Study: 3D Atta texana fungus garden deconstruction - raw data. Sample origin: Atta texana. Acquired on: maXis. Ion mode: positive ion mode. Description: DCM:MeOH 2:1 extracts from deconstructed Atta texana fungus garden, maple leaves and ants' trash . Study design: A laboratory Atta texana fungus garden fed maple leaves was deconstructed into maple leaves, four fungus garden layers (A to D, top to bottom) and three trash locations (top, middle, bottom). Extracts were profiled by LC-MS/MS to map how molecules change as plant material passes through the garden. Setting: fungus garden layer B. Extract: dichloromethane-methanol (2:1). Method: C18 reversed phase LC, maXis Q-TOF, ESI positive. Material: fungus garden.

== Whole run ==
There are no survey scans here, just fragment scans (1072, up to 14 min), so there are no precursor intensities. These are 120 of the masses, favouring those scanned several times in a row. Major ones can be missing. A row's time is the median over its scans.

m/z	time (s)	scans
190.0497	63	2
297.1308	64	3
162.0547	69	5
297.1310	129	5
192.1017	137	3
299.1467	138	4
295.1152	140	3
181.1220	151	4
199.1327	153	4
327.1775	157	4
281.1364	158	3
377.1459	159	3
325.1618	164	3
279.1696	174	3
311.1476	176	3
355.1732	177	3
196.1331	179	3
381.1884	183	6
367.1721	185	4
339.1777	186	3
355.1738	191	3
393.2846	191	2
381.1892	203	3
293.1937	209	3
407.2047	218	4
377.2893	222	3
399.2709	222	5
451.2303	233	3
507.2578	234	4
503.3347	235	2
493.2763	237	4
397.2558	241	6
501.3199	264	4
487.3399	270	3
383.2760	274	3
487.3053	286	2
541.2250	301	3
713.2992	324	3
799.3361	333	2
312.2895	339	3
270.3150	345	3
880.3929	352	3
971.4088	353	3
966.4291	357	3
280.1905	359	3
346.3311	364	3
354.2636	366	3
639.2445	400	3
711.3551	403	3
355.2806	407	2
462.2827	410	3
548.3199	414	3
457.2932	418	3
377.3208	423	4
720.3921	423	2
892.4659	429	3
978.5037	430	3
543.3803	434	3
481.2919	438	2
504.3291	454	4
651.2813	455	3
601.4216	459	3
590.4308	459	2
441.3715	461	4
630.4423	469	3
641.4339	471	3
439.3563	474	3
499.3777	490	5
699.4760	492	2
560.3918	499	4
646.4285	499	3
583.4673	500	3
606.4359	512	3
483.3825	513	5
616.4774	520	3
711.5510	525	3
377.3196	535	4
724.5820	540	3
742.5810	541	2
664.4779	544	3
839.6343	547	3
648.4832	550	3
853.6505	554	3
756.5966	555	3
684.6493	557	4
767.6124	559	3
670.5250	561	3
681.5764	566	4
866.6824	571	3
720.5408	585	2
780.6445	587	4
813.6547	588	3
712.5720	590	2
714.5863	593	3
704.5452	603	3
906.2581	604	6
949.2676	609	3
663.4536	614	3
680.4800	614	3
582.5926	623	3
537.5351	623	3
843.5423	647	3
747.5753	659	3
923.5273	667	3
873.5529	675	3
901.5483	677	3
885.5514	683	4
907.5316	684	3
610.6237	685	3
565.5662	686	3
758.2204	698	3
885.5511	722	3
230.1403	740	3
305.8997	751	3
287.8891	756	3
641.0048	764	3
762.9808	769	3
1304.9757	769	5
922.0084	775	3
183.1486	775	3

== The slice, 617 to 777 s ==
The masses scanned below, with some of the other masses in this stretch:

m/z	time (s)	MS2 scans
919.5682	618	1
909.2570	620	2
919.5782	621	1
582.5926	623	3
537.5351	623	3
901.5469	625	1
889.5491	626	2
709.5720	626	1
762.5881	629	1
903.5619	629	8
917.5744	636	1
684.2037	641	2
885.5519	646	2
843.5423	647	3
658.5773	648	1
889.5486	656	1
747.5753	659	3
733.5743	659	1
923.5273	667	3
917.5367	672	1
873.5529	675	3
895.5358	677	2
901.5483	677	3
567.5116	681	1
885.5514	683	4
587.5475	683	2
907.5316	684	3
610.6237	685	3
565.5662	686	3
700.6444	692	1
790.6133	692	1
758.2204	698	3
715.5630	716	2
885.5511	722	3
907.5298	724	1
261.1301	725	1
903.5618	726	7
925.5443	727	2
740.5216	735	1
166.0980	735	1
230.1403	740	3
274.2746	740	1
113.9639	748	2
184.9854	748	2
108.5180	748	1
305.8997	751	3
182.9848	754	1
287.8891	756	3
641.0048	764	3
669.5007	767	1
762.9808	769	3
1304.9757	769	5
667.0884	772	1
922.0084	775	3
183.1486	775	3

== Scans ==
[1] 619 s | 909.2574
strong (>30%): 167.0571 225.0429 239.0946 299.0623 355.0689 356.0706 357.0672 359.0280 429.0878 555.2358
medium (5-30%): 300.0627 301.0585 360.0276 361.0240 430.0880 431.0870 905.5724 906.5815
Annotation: Likely siloxane background ion.

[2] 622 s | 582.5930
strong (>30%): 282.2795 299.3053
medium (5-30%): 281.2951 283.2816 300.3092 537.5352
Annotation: Likely N-[2-(hexadecanoylamino)ethyl]octadecanamide, CCCCCCCCCCCCCCCCCC(=O)NCCNC(=O)CCCCCCCCCCCCCCC or a close isomer (C36H72N2O2, [M+NH4]+).
Annotated peaks:
537.5352 C34H69N2O2+ (loss of C2H7N)
299.3053 C18H39N2O+
282.2795 C18H36NO+
281.2951 C18H37N2+

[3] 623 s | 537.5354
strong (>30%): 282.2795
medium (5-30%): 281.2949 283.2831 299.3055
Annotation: [M+H]+ of C34H68N2O2; a weak lead is N-[2-(hexadecanoylamino)ethyl]hexadecanamide, CCCCCCCCCCCCCCCC(=O)NCCNC(=O)CCCCCCCCCCCCCCC or something close to it.
Annotated peaks:
299.3055 C18H39N2O+
282.2795 C18H36NO+
281.2949 C18H37N2+

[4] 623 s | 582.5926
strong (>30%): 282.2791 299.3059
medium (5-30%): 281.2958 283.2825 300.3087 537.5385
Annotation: Likely N-[2-(hexadecanoylamino)ethyl]octadecanamide, CCCCCCCCCCCCCCCCCC(=O)NCCNC(=O)CCCCCCCCCCCCCCC or a close isomer (C36H72N2O2, [M+NH4]+).
Annotated peaks:
299.3059 C18H39N2O+
282.2791 C18H36NO+
281.2958 C18H37N2+

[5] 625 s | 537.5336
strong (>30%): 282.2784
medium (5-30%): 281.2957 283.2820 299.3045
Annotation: [M+H]+ of C34H68N2O2; a weak lead is N-[2-(hexadecanoylamino)ethyl]hexadecanamide, CCCCCCCCCCCCCCCC(=O)NCCNC(=O)CCCCCCCCCCCCCCC or something close to it.
Annotated peaks:
299.3045 C18H39N2O+
282.2784 C18H36NO+
281.2957 C18H37N2+

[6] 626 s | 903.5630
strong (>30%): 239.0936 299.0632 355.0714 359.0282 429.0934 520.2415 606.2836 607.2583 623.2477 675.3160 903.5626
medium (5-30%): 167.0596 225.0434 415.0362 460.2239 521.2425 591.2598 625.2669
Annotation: Likely siloxane background ion.

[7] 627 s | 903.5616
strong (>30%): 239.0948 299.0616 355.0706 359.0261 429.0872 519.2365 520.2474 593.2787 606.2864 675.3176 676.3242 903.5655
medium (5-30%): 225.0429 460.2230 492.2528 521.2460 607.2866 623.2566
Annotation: Ion C55H75N4O7+, likely [M+H]+ of C55H74N4O7; structure open.
Annotated peaks:
903.5655 precursor
676.3242 C42H46NO7+
675.3176 C40H43N4O6+
606.2864 C38H40NO6+
593.2787 C37H39NO6+•
520.2474 C34H34NO4+
492.2528 C33H34NO3+
460.2230 C27H30N3O4+
355.0706 C21H11N2O4+
239.0948 C15H13NO2+•
225.0429 C13H7NO3+•

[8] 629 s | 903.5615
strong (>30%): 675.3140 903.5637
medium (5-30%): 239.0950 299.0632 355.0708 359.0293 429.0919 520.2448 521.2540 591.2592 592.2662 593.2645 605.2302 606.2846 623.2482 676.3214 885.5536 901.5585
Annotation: Ion C55H75N4O7+, likely [M+H]+ of C55H74N4O7; structure open. A better scan would help confirm this.
Annotated peaks:
885.5536 C55H73N4O6+ (loss of H2O)
676.3214 C40H44N4O6+•
675.3140 C40H43N4O6+
623.2482 C35H35N4O7+
606.2846 C38H40NO6+
605.2302 C36H33N2O7+
593.2645 C36H37N2O6+
592.2662 C37H38NO6+
591.2592 C35H35N4O5+
520.2448 C29H34N3O6+
355.0708 C21H11N2O4+
299.0632 C10H11N4O7+
239.0950 C15H13NO2+•

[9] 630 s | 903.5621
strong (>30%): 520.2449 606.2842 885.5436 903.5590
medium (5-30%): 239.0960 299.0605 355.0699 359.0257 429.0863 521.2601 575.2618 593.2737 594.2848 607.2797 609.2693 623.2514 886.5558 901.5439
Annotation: Ion C55H75N4O7+, likely [M+H]+ of C55H74N4O7; structure open. A better scan would help confirm this.
Annotated peaks:
903.5590 precursor
886.5558 C55H74N4O6+•
623.2514 C35H35N4O7+
609.2693 C35H37N4O6+
607.2797 C37H39N2O6+
606.2842 C38H40NO6+
594.2848 C37H40NO6+
593.2737 C35H37N4O5+
520.2449 C29H34N3O6+
355.0699 C21H11N2O4+

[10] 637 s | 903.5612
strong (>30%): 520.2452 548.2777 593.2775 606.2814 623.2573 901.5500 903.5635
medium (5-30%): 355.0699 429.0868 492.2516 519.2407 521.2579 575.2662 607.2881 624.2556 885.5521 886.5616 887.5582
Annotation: Ion C55H75N4O7+, likely [M+H]+ of C55H74N4O7; structure open. A better scan would help confirm this.
Annotated peaks:
903.5635 precursor
886.5616 C55H74N4O6+•
885.5521 C55H73N4O6+ (loss of H2O)
624.2556 C35H36N4O7+•
607.2881 C36H39N4O5+
606.2814 C38H40NO6+
593.2775 C35H37N4O5+
575.2662 C35H35N4O4+
521.2579 C34H35NO4+•
519.2407 C32H31N4O3+
492.2516 C33H34NO3+
355.0699 C21H11N2O4+

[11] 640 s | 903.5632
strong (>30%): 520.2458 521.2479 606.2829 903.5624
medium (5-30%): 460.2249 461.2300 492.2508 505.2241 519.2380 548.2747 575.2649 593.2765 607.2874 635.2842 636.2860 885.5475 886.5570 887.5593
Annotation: Ion C55H75N4O7+, likely [M+H]+ of C55H74N4O7; structure open. A better scan would help confirm this.
Annotated peaks:
903.5624 precursor
886.5570 C55H74N4O6+•
885.5475 C55H73N4O6+ (loss of H2O)
635.2842 C37H39N4O6+
606.2829 C38H40NO6+
593.2765 C35H37N4O5+
575.2649 C35H35N4O4+
548.2747 C31H38N3O6+

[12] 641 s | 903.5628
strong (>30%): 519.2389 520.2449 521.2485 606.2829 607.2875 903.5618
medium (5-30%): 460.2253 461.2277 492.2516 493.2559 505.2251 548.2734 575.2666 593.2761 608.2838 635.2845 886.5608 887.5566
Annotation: Ion C55H75N4O7+, likely [M+H]+ of C55H74N4O7; structure open. A better scan would help confirm this.
Annotated peaks:
903.5618 precursor
886.5608 C55H74N4O6+•
635.2845 C37H39N4O6+
606.2829 C38H40NO6+
593.2761 C35H37N4O5+
575.2666 C35H35N4O4+
548.2734 C31H38N3O6+
520.2449 C29H34N3O6+
505.2251 C31H29N4O3+

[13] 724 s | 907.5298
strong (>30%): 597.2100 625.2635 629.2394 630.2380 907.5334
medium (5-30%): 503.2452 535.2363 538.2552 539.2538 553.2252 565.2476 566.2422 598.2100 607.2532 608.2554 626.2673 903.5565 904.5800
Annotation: Ion formula probably C55H72N4NaO6+.
Possible structures for C55H72N4O6 [M+Na]+ (probability):
0.12 C=CC1=C(C)C2=NC1=CC1=NC(=C(CC)C1=CO)C=c1[nH]c3c(c1C)C(=O)C(C(=O)OC)C=3C1=NC(=C2)C(C)C1CCC(=O)OCC=C(C)CCCC(C)CCCC(C)CCCC(C)C
0.05 CCC1=C(C)C2=NC1=CC1=NC3=C(C4=NC(=CC5=NC(=C2)C(C(C)=O)=C5C)C(C)C4CCC(=O)OCC=C(C)CCCC(C)CCCC(C)CCCC(C)C)C(C(=O)OC)C(=O)C3=C1C (in silico)
0.05 C=CC1=C2C=C3N=C(C=c4[nH]c5c(c4C)C(=O)C(C(=O)OC)C=5C4=NC(=CC(=N2)C1=CO)C(C)C4CCC(=O)OCC=C(C)CCCC(C)CCCC(C)CCCC(C)C)C(CC)=C3C
0.78 not listed
Annotated peaks:
907.5334 precursor
626.2673 C39H36N3O5+
625.2635 C38H38N2NaO5+
608.2554 C39H37NaO5+•
597.2100 C34H30N4NaO5+
553.2252 C35H29N4O3+
538.2552 C32H37NNaO5+

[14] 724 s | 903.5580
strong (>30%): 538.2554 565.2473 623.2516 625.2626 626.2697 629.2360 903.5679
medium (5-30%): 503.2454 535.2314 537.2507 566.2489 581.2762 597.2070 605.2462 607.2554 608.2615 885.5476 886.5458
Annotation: Ion formula probably C55H75N4O7+.
Possible structures for C55H74N4O7 [M+H]+ (probability):
0.07 C=Cc1c(C)c2cc3nc(c4c5nc(cc6[nH]c(cc1[nH]2)c(C)c6CC)C(C)=C5C(=O)OC4(O)C(=O)OC)C(CCC(=O)OCC=C(C)CCCC(C)CCCC(C)CCCC(C)C)C3C
0.05 CCC1=C(C)C2=NC1=CC1=C(C)C3=C(O)C(O)(C(=O)OC)C(=C4NC(=CC5=NC(=C2)C(C(C)=O)=C5C)C(C)C4CCC(=O)OCC=C(C)CCCC(C)CCCC(C)CCCC(C)C)C3=N1
0.88 not listed
Annotated peaks:
903.5679 precursor
885.5476 C55H73N4O6+ (loss of H2O)
626.2697 C35H38N4O7+•
625.2626 C35H37N4O7+
623.2516 C35H35N4O7+
608.2615 C37H38NO7+
607.2554 C35H35N4O6+
581.2762 C34H37N4O5+
566.2489 C33H34N4O5+•
565.2473 C35H35NO6+•
538.2554 C29H36N3O7+
537.2507 C32H33N4O4+

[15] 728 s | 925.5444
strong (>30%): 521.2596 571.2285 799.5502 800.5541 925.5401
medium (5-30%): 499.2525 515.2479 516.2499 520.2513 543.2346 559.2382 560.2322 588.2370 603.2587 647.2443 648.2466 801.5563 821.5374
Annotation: [M+Na]+ of C55H74N4O7; a weak lead is C=Cc1c(C)c2cc3nc(c4c5nc(cc6[nH]c(cc1[nH]2)c(C)c6CC)C(C)=C5C(=O)OC4(O)C(=O)OC)C(CCC(=O)OCC=C(C)CCCC(C)CCCC(C)CCCC(C)C)C3C or something close to it.
Annotated peaks:
925.5401 precursor
647.2443 C35H36N4NaO7+
559.2382 C30H36N2NaO7+
520.2513 C28H37N2NaO6+•

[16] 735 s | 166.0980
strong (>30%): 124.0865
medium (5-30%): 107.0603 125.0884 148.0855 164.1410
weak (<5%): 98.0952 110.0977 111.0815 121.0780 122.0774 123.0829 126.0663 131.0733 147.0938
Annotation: Ion formula probably C8H12N3O+.
Possible structures for C8H11N3O [M+H]+ (probability):
0.19 N-(4,6-dimethylpyrimidin-2-yl)acetamide, CC(=O)Nc1nc(C)cc(C)n1
0.81 not listed
Annotated peaks:
126.0663 C5H8N3O+ (loss of C3H4)
124.0865 C6H10N3+ (loss of C2H2O)
107.0603 C6H7N2+ (loss of C2H5NO)

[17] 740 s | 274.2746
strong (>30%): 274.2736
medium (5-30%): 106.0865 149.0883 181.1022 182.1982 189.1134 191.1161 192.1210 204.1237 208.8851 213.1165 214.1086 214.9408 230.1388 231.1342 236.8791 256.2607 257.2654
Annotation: Composition C16H36NO2+; not identified further. A better scan would help confirm this.

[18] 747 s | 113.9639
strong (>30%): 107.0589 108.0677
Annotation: Likely inorganic or metal-containing ion. A better scan would help confirm this.

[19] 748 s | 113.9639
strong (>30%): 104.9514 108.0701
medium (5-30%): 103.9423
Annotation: Likely inorganic or metal-containing ion. A better scan would help confirm this.

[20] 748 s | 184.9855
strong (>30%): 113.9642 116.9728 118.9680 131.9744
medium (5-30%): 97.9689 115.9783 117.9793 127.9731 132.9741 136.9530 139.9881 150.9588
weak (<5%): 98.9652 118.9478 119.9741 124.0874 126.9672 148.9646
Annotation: Likely inorganic or metal-containing ion.

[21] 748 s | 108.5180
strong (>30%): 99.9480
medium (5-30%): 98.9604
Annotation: Likely inorganic or metal-containing ion. A better scan would help confirm this.

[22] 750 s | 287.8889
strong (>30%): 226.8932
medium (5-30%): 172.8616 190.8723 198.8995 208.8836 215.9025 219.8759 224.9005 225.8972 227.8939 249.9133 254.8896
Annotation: Likely inorganic or metal-containing ion.

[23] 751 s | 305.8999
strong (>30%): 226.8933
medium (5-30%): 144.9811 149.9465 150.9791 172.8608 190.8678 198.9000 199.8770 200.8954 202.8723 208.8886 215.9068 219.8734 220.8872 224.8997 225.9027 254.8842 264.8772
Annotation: Likely inorganic or metal-containing ion.

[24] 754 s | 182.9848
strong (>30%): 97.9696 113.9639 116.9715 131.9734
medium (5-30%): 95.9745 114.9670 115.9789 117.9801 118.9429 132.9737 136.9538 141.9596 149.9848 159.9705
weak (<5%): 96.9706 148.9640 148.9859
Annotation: Likely inorganic or metal-containing ion.

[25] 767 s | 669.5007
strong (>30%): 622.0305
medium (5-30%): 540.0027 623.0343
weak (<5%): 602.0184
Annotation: Likely siloxane background ion. A better scan would help confirm this.

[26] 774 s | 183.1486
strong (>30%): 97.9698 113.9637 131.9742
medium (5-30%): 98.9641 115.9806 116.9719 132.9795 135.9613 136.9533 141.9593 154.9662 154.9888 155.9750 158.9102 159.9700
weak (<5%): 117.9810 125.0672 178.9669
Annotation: Likely inorganic or metal-containing ion.

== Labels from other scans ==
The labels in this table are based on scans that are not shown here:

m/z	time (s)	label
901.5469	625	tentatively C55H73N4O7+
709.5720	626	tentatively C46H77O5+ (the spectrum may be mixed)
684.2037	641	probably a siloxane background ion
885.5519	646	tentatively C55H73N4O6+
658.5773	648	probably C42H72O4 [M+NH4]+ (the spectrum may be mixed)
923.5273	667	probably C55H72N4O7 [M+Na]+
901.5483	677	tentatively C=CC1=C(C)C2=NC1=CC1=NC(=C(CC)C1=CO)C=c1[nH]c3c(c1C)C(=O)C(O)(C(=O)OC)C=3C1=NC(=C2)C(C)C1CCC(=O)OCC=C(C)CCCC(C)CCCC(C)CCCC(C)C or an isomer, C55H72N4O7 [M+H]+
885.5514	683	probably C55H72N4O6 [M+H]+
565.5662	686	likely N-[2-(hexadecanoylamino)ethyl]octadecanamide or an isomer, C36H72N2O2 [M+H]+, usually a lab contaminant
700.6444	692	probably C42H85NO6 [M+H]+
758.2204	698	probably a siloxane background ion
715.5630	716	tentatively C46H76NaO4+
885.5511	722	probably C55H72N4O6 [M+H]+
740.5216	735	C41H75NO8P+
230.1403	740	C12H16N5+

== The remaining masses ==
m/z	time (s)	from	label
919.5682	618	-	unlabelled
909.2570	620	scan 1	probably a siloxane background ion
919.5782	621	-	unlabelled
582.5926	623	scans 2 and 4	likely N-[2-(hexadecanoylamino)ethyl]octadecanamide or an isomer, C36H72N2O2 [M+NH4]+, usually a lab contaminant
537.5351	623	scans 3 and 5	tentatively N-[2-(hexadecanoylamino)ethyl]hexadecanamide or an isomer, C34H68N2O2 [M+H]+, usually a lab contaminant
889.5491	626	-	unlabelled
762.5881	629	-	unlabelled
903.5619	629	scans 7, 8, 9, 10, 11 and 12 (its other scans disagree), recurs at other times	probably C55H74N4O7 [M+H]+ (perhaps background, or a peak's tail)
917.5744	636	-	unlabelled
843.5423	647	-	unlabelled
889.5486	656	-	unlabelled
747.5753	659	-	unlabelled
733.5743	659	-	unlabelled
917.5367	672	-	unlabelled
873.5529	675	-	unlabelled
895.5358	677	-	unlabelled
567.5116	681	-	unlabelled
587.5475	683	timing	probably [M+Na]+ of the molecule that gives 565.5662 (likely N-[2-(hexadecanoylamino)ethyl]octadecanamide or an isomer), usually a lab contaminant
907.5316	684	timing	probably [M+Na]+ of the molecule that gives 885.5514 (C55H72N4O6)
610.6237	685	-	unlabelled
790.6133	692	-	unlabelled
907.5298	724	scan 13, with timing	probably [M+Na]+ of the molecule that gives 885.5511 (C55H72N4O6)
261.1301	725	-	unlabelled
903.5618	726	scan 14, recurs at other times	tentatively C55H75N4O7+ (perhaps background, or a peak's tail)
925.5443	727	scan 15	tentatively C=Cc1c(C)c2cc3nc(c4c5nc(cc6[nH]c(cc1[nH]2)c(C)c6CC)C(C)=C5C(=O)OC4(O)C(=O)OC)C(CCC(=O)OCC=C(C)CCCC(C)CCCC(C)CCCC(C)C)C3C or an isomer, C55H74N4O7 [M+Na]+
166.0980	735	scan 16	tentatively C8H12N3O+
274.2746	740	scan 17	probably C16H36NO2+
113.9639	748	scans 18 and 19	probably an inorganic or metal-containing ion
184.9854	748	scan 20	probably an inorganic or metal-containing ion
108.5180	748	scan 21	probably an inorganic or metal-containing ion
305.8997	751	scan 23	probably an inorganic or metal-containing ion
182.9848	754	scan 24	probably an inorganic or metal-containing ion
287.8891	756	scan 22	probably an inorganic or metal-containing ion
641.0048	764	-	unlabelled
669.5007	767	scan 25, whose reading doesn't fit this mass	unlabelled
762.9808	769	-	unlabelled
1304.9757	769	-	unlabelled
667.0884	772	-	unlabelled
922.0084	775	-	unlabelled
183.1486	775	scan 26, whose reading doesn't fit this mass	unlabelled

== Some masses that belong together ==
- At 683 s, 2 masses probably come from one molecule, C55H72N4O6: 885.5514 [M+H]+ and 907.5316 [M+Na]+.
- At 686 s, 2 masses probably come from one molecule, likely N-[2-(hexadecanoylamino)ethyl]octadecanamide or an isomer (C36H72N2O2), usually a lab contaminant: 565.5662 [M+H]+ and 587.5475 [M+Na]+.
- At 722 s, 2 masses probably come from one molecule, C55H72N4O6: 885.5511 [M+H]+ and 907.5298 [M+Na]+.